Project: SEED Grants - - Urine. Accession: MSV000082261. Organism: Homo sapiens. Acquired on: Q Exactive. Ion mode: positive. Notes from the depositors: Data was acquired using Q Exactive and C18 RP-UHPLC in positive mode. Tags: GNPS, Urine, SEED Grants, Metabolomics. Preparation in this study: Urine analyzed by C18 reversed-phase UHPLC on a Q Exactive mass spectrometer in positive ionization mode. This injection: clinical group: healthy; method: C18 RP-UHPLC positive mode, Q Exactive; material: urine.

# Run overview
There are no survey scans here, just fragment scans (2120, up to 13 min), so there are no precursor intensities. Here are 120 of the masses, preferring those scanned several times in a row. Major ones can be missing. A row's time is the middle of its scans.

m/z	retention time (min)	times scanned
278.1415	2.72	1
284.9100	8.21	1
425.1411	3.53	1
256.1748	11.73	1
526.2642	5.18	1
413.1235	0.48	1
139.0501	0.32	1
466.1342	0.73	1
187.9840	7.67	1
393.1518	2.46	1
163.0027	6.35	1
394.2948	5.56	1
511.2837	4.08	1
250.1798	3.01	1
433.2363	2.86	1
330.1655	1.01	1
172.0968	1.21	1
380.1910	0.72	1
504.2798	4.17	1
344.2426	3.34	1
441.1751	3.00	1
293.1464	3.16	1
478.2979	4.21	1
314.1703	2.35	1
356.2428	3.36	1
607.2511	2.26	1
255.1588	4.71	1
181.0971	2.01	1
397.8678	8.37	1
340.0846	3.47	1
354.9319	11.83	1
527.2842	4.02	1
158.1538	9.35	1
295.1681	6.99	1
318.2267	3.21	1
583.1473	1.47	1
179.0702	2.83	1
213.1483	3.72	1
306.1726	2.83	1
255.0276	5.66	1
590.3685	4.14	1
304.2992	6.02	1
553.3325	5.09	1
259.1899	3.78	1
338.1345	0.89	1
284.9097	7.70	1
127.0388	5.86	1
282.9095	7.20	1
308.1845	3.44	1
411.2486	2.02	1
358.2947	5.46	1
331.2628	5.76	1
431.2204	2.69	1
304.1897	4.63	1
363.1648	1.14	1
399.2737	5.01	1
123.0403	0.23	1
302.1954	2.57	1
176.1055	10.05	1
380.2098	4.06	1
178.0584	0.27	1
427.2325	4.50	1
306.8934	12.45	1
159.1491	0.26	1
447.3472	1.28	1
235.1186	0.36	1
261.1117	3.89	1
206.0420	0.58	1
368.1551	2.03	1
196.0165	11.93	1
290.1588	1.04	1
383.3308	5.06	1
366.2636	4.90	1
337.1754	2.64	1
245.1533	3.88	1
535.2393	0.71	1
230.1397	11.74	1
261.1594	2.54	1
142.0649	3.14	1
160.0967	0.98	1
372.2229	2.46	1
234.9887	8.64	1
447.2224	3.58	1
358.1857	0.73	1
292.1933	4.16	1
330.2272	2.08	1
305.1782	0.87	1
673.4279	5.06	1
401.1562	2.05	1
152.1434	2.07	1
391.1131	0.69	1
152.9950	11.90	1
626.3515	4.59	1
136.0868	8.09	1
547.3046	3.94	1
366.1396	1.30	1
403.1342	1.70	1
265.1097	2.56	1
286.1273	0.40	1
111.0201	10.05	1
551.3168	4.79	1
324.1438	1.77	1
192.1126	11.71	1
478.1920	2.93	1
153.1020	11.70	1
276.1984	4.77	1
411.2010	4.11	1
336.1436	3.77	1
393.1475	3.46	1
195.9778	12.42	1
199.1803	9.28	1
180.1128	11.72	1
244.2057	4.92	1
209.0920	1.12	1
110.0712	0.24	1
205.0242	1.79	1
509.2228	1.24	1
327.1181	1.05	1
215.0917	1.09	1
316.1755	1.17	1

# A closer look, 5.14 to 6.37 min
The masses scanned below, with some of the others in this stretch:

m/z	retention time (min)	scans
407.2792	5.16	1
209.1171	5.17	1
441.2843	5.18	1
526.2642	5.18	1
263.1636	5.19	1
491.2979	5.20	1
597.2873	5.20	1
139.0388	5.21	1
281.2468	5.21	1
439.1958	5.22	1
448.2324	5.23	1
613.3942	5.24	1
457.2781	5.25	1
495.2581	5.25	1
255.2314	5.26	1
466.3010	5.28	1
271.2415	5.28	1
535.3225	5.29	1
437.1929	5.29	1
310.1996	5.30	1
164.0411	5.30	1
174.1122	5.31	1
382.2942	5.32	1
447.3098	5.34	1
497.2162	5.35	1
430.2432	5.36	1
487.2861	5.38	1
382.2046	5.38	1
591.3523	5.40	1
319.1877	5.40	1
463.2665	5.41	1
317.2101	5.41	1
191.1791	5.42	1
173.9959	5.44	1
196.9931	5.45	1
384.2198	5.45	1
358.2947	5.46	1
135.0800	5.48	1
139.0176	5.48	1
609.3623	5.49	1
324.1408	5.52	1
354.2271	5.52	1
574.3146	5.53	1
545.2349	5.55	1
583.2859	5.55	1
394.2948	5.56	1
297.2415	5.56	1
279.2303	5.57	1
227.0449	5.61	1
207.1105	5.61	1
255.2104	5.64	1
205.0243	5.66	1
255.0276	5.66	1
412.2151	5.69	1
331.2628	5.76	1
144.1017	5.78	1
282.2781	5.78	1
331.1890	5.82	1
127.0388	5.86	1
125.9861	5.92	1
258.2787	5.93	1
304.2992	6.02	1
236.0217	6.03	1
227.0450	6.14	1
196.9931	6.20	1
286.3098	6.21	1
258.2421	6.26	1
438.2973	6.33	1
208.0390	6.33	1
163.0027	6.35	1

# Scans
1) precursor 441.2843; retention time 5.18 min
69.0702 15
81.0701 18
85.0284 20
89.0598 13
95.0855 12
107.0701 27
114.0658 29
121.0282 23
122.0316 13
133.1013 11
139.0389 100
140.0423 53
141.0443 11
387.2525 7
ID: Tentative composition C24H41O7+.
Peaks:
  69.0702: C5H9+
  81.0701: C6H9+
  85.0284: C4H5O2+
  95.0855: C7H11+
  107.0701: C4H11O3+
  121.0282: C7H5O2+
  133.1013: C10H13+
  139.0389: C7H7O3+
  387.2525: C24H35O4+

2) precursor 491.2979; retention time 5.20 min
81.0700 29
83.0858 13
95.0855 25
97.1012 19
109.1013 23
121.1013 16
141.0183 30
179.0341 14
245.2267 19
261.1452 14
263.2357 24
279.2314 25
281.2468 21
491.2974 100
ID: Small ions: 141.0183 C6H5O4+, 121.1013 C9H13+, 109.1013 C8H13+, 97.1012 C7H13+, 95.0855 C7H11+, 83.0858 C6H11+, 81.0700 C6H9+. Tentative formulas, best first: C26H44NaO7+, score 0.38. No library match.

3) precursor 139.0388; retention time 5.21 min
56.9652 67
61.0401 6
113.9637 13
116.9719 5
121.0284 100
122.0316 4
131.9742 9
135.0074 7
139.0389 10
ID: Likely formula C7H6O3 ([M+H]+, ion C7H7O3+).
Possible structures for C7H6O3 [M+H]+ (probability):
  0.18 Salicylic acid, O=C(O)c1ccccc1O
  0.04 4-(hydroxymethyl)cyclohexa-3,5-diene-1,2-dione, O=C1C=CC(CO)=CC1=O
  0.03 2,3-Dihydroxybenzaldehyde, O=Cc1cccc(O)c1O
  0.03 2-pyran-4-ylideneacetic acid, O=C(O)C=C1C=COC=C1
  0.72 none of these
Peaks:
  121.0284: C7H5O2+
  139.0389: C7H7O3+ (precursor)

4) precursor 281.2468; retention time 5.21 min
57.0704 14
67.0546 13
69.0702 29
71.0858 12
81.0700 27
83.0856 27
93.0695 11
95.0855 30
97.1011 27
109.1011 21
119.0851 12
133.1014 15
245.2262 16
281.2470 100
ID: The ion is C18H33O2+. Likely class: Fatty Acyls.
Peaks:
  57.0704: C4H9+
  67.0546: C5H7+
  69.0702: C5H9+
  71.0858: C5H11+
  81.0700: C6H9+
  83.0856: C6H11+
  93.0695: C7H9+
  95.0855: C7H11+
  97.1011: C7H13+
  109.1011: C8H13+
  119.0851: C9H11+
  133.1014: C10H13+
  245.2262: C18H29+
  281.2470: C18H33O2+ (precursor)

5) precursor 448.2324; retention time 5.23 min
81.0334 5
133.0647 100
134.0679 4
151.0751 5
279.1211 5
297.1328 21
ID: Likely formula C24H30O7 ([M+NH4]+, ion C24H34NO7+).
Peaks:
  81.0334: C5H5O+
  133.0647: C9H9O+
  151.0751: C9H11O2+
  297.1328: C15H21O6+

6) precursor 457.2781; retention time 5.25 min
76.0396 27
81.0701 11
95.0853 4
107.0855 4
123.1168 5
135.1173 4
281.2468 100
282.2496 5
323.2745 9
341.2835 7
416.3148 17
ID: Tentative composition C24H41O8+.
Peaks:
  81.0701: C6H9+
  95.0853: C7H11+
  107.0855: C8H11+
  123.1168: C9H15+
  135.1173: C10H15+
  281.2468: C18H33O2+

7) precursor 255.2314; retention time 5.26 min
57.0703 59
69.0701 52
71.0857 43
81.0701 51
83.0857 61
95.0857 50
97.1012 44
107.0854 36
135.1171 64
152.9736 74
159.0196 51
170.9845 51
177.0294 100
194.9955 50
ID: The ion is C16H31O2+.
Peaks:
  57.0703: C4H9+
  69.0701: C5H9+
  71.0857: C5H11+
  81.0701: C6H9+
  83.0857: C6H11+
  95.0857: C7H11+
  97.1012: C7H13+
  107.0854: C8H11+
  135.1171: C10H15+

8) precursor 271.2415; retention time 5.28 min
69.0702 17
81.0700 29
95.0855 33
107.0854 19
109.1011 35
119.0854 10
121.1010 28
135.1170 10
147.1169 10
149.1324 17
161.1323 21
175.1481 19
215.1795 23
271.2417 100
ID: The ion is C20H31+.
Peaks:
  69.0702: C5H9+
  81.0700: C6H9+
  95.0855: C7H11+
  107.0854: C8H11+
  109.1011: C8H13+
  119.0854: C9H11+
  121.1010: C9H13+
  135.1170: C10H15+
  147.1169: C11H15+
  149.1324: C11H17+
  161.1323: C12H17+
  175.1481: C13H19+
  215.1795: C16H23+
  271.2417: C20H31+ (precursor)

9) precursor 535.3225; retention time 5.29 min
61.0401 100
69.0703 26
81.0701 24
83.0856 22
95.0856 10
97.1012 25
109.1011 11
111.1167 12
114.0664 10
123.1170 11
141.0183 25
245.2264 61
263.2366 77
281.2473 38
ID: Small ions: 141.0183 C6H5O4+, 123.1170 C9H15+, 114.0664 C4H8N3O+, 111.1167 C8H15+, 109.1011 C8H13+, 97.1012 C7H13+, 95.0856 C7H11+, 83.0856 C6H11+, 81.0701 C6H9+, 69.0703 C5H9+. Tentative formulas, best first: C25H47N2O10+, score 0.41. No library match.

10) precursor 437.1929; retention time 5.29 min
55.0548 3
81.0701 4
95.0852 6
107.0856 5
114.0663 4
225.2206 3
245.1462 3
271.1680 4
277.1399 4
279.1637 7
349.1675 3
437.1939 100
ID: Tentative composition C24H30NaO6+.
Peaks:
  55.0548: C4H7+
  81.0701: C6H9+
  95.0852: C7H11+
  107.0856: C8H11+
  271.1680: C18H23O2+
  277.1399: C14H22NaO4+
  437.1939: C24H30NaO6+ (precursor)

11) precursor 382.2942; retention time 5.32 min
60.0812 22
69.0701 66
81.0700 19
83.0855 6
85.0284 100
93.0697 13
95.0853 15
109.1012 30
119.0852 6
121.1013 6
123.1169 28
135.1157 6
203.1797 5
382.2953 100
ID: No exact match. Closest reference: CAR 18:2 ([M+H]+ 424.3421), shifted by -42.0470 (-C3H6). Ion C22H40NO4+, neutral C22H39NO4. The link is tentative.
Peaks:
  60.0812: C3H10N+
  69.0701: C5H9+
  81.0700: C6H9+
  83.0855: C6H11+
  85.0284: C4H5O2+
  95.0853: C7H11+
  109.1012: C8H13+
  119.0852: C9H11+
  121.1013: C9H13+
  123.1169: C9H15+
  203.1797: C15H23+
  382.2953: C22H40NO4+ (precursor)

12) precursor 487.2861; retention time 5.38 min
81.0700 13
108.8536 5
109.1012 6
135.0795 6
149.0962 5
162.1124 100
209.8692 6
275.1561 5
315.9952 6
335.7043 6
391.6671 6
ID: Small ions: 162.1124 C7H16NO3+, 149.0962 C10H13O+, 109.1012 C8H13+, 81.0700 C6H9+. Formula: undetermined. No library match.

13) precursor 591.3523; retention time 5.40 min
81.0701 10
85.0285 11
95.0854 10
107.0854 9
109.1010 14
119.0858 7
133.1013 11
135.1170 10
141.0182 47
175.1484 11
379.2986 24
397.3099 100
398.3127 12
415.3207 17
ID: Likely formula C33H50O9 ([M+H]+, ion C33H51O9+).
Peaks:
  81.0701: C6H9+
  85.0285: C4H5O2+
  95.0854: C7H11+
  107.0854: C8H11+
  109.1010: C8H13+
  119.0858: C9H11+
  133.1013: C10H13+
  135.1170: C10H15+
  141.0182: C6H5O4+
  175.1484: C13H19+
  379.2986: C27H39O+
  397.3099: C27H41O2+
  415.3207: C27H43O3+

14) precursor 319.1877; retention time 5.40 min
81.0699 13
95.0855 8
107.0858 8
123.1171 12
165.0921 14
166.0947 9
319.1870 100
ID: Tentative composition C17H28NaO4+. This ion alone may not settle the call.
Peaks:
  81.0699: C6H9+
  95.0855: C7H11+
  107.0858: C8H11+
  123.1171: C9H15+
  319.1870: C17H28NaO4+ (precursor)

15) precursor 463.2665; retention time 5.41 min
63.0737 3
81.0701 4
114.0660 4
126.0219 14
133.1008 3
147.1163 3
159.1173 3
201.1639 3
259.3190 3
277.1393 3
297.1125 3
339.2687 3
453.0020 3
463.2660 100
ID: Small ions: 159.1173 C12H15+, 147.1163 C11H15+, 133.1008 C10H13+, 114.0660 C4H8N3O+, 81.0701 C6H9+. Formula: undetermined. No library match.

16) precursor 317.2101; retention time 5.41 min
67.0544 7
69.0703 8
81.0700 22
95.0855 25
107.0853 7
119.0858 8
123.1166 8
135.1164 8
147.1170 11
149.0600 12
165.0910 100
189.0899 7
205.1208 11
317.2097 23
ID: The ion is C20H29O3+.
Peaks:
  67.0544: C5H7+
  69.0703: C5H9+
  81.0700: C6H9+
  95.0855: C7H11+
  107.0853: C8H11+
  119.0858: C9H11+
  123.1166: C9H15+
  135.1164: C10H15+
  147.1170: C11H15+
  149.0600: C9H9O2+
  165.0910: C10H13O2+
  317.2097: C20H29O3+ (precursor)

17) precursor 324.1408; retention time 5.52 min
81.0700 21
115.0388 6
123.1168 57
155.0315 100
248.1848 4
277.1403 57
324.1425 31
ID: Likely formula C14H23NO6 ([M+Na]+, ion C14H23NNaO6+).
Peaks:
  81.0700: C6H9+
  115.0388: C5H7O3+
  123.1168: C9H15+
  155.0315: C5H8NaO4+
  324.1425: C14H23NNaO6+ (precursor)

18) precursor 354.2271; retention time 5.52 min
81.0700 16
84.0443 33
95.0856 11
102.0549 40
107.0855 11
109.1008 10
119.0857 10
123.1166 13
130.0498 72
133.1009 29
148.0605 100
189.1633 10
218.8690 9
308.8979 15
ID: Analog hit: 3-hydroxylauroyl glutamic acid | CCCCCCCCCC(O)CC(=O)NC(CCC(=O)O)C(=O)O | [M+H-H2O]+ | delta +26.0157 | +C2H2. That gives C19H32NO5+. Probably C2H2 more (two carbons and a double bond); the site is not known. The scaffold is a hypothesis.
Peaks:
  81.0700: C6H9+
  84.0443: C4H6NO+
  95.0856: C7H11+
  102.0549: C4H8NO2+
  107.0855: C8H11+
  109.1008: C8H13+
  119.0857: C9H11+
  123.1166: C9H15+
  130.0498: C5H8NO3+
  133.1009: C10H13+
  148.0605: C5H10NO4+
  189.1633: C14H21+

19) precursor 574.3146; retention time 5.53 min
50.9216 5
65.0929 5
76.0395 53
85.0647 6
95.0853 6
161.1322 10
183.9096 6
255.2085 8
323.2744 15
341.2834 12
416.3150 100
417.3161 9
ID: Small ions: 161.1322 C12H17+, 95.0853 C7H11+, 85.0647 C5H9O+, 76.0395 C2H6NO2+. Tentative formulas, best first: C35H44NO6+, score 0.36; C28H49NO9P+, score 0.25; C27H48N3O8S+, score 0.18. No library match.

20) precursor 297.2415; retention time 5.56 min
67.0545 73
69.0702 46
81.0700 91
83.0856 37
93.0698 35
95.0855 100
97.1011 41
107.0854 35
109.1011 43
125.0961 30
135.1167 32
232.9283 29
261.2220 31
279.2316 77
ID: The ion is C18H33O3+.
Peaks:
  67.0545: C5H7+
  69.0702: C5H9+
  81.0700: C6H9+
  83.0856: C6H11+
  93.0698: C7H9+
  95.0855: C7H11+
  97.1011: C7H13+
  107.0854: C8H11+
  109.1011: C8H13+
  125.0961: C8H13O+
  135.1167: C10H15+
  261.2220: C18H29O+
  279.2316: C18H31O2+

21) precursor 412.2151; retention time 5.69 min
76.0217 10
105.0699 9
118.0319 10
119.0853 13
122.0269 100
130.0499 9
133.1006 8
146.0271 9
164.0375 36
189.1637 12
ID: Likely formula C21H33NO5S ([M+H]+, ion C21H34NO5S+).
Possible structures for C21H33NO5S [M+H]+ (probability):
  0.14 CCCCCCCC=CC=CC=CC(CC(=O)O)SCC(NC(C)=O)C(=O)O (in silico)
  0.03 CCCCCC=CC=CC=CC(CCCC(=O)O)SCC(NC(C)=O)C(=O)O (in silico)
  0.83 none of these
Peaks:
  76.0217: C2H6NS+
  105.0699: C8H9+
  118.0319: C4H8NOS+
  119.0853: C9H11+
  122.0269: C3H8NO2S+
  130.0499: C5H8NO3+
  133.1006: C10H13+
  146.0271: C5H8NO2S+
  164.0375: C5H10NO3S+
  189.1637: C14H21+

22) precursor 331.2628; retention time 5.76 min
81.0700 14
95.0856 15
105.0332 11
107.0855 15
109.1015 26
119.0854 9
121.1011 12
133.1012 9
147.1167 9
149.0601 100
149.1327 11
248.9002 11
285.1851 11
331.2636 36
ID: The ion is C22H35O2+.
Peaks:
  81.0700: C6H9+
  95.0856: C7H11+
  105.0332: C7H5O+
  107.0855: C8H11+
  109.1015: C8H13+
  119.0854: C9H11+
  121.1011: C9H13+
  133.1012: C10H13+
  147.1167: C11H15+
  149.0601: C9H9O2+
  149.1327: C11H17+
  331.2636: C22H35O2+ (precursor)

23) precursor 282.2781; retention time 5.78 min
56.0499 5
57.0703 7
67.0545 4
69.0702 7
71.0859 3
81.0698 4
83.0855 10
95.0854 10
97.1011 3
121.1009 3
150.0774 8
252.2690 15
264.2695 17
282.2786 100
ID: The ion is C18H36NO+. Likely class: Organonitrogen compounds.
Peaks:
  56.0499: C3H6N+
  57.0703: C4H9+
  67.0545: C5H7+
  69.0702: C5H9+
  71.0859: C5H11+
  81.0698: C6H9+
  83.0855: C6H11+
  95.0854: C7H11+
  97.1011: C7H13+
  121.1009: C9H13+
  252.2690: C17H34N+
  264.2695: C18H34N+
  282.2786: C18H36NO+ (precursor)

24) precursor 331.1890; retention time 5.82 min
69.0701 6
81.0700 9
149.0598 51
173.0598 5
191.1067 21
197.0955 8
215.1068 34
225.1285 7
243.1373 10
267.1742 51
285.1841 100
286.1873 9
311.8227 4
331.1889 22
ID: [M+H]+ of C20H26O4. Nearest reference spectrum carnosol, C1(C)(C)CCCC23C(=O)OC(CC12)c1cc(C(C)C)c(O)c(O)c13; the fit is partial, so an isomer is as likely.
Peaks:
  149.0598: C9H9O2+
  173.0598: C11H9O2+
  191.1067: C12H15O2+
  197.0955: C14H13O+
  215.1068: C14H15O2+
  243.1373: C16H19O2+
  267.1742: C19H23O+
  285.1841: C19H25O2+
  331.1889: C20H27O4+ (precursor)

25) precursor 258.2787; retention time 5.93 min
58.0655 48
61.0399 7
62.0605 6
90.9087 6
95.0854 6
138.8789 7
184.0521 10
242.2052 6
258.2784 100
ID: The ion is C16H36NO+.
Peaks:
  58.0655: C3H8N+
  62.0605: C2H8NO+
  95.0854: C7H11+
  258.2784: C16H36NO+ (precursor)

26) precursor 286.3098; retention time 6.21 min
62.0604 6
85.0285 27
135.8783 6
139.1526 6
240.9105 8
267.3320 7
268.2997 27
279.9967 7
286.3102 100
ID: Tentative composition C18H40NO+.

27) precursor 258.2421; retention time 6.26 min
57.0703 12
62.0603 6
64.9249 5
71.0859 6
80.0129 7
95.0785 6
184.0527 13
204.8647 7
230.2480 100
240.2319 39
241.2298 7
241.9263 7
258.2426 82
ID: Likely formula C15H31NO2 ([M+H]+, ion C15H32NO2+).
Possible structures for C15H31NO2 [M+H]+ (probability):
  0.20 CCCCCCCCCCCCN(C=O)CCO (in silico)
  0.80 none of these
Peaks:
  57.0703: C4H9+
  62.0603: C2H8NO+
  71.0859: C5H11+
  230.2480: C14H32NO+
  240.2319: C15H30NO+
  258.2426: C15H32NO2+ (precursor)

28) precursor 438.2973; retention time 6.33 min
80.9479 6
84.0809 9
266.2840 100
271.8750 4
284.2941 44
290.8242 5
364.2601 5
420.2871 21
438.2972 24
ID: Level 3: C21H44NO6P | [M+H]+ | LPE O-16:1 or isomer.
Peaks:
  84.0809: C5H10N+
  266.2840: C18H36N+
  284.2941: C18H38NO+
  364.2601: C18H39NO4P+
  420.2871: C21H43NO5P+
  438.2972: C21H45NO6P+ (precursor)

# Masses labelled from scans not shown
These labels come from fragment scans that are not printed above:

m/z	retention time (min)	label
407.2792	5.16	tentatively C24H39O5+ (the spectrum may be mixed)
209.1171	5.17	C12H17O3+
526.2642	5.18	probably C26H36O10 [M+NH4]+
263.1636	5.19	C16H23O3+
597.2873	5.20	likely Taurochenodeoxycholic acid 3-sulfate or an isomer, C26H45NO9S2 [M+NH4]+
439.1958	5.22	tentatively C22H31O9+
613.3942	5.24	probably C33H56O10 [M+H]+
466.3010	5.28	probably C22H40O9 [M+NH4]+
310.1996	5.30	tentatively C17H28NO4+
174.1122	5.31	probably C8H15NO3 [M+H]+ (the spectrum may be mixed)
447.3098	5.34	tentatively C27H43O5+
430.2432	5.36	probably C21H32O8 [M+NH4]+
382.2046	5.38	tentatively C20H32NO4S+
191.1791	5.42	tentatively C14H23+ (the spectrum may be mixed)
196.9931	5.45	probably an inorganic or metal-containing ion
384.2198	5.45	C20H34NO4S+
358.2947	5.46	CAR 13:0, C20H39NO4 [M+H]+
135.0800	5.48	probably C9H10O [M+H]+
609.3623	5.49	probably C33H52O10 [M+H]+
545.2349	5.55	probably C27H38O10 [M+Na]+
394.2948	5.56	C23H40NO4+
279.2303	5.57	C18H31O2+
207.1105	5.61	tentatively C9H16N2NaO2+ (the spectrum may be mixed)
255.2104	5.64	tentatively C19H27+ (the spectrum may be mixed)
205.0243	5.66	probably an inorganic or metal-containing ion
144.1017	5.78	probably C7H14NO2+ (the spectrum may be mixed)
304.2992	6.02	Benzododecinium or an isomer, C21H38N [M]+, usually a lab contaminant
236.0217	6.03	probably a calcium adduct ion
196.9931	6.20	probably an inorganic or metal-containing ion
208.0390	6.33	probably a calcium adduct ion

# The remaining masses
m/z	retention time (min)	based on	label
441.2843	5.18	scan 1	tentatively C24H41O7+
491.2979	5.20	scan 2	unassigned
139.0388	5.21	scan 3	probably C7H6O3 [M+H]+
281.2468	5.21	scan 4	C18H33O2+
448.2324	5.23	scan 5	probably C24H30O7 [M+NH4]+
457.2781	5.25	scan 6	tentatively C24H41O8+
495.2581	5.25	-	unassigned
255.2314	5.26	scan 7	C16H31O2+
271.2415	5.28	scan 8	C20H31+
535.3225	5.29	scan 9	unassigned
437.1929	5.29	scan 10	tentatively C24H30NaO6+
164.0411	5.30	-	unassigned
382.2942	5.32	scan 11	probably C22H39NO4 [M+H]+
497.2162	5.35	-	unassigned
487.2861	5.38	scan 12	unassigned
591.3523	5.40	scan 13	probably C33H50O9 [M+H]+
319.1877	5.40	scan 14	tentatively C17H28NaO4+
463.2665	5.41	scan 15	unassigned
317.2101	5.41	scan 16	C20H29O3+
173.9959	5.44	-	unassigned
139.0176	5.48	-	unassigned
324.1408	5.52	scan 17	probably C14H23NO6 [M+Na]+
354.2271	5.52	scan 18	C19H32NO5+
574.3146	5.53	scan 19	unassigned
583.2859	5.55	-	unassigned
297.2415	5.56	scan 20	C18H33O3+
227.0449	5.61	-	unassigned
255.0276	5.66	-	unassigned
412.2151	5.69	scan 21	probably C21H33NO5S [M+H]+
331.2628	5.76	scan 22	C22H35O2+
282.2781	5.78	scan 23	C18H36NO+
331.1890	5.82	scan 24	tentatively carnosol or an isomer, C20H26O4 [M+H]+
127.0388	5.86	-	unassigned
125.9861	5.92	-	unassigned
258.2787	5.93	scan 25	C16H36NO+
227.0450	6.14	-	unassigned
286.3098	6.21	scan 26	tentatively C18H40NO+
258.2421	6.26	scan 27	probably C15H31NO2 [M+H]+
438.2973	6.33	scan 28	tentatively LPE O-16:1 or an isomer, C21H44NO6P [M+H]+
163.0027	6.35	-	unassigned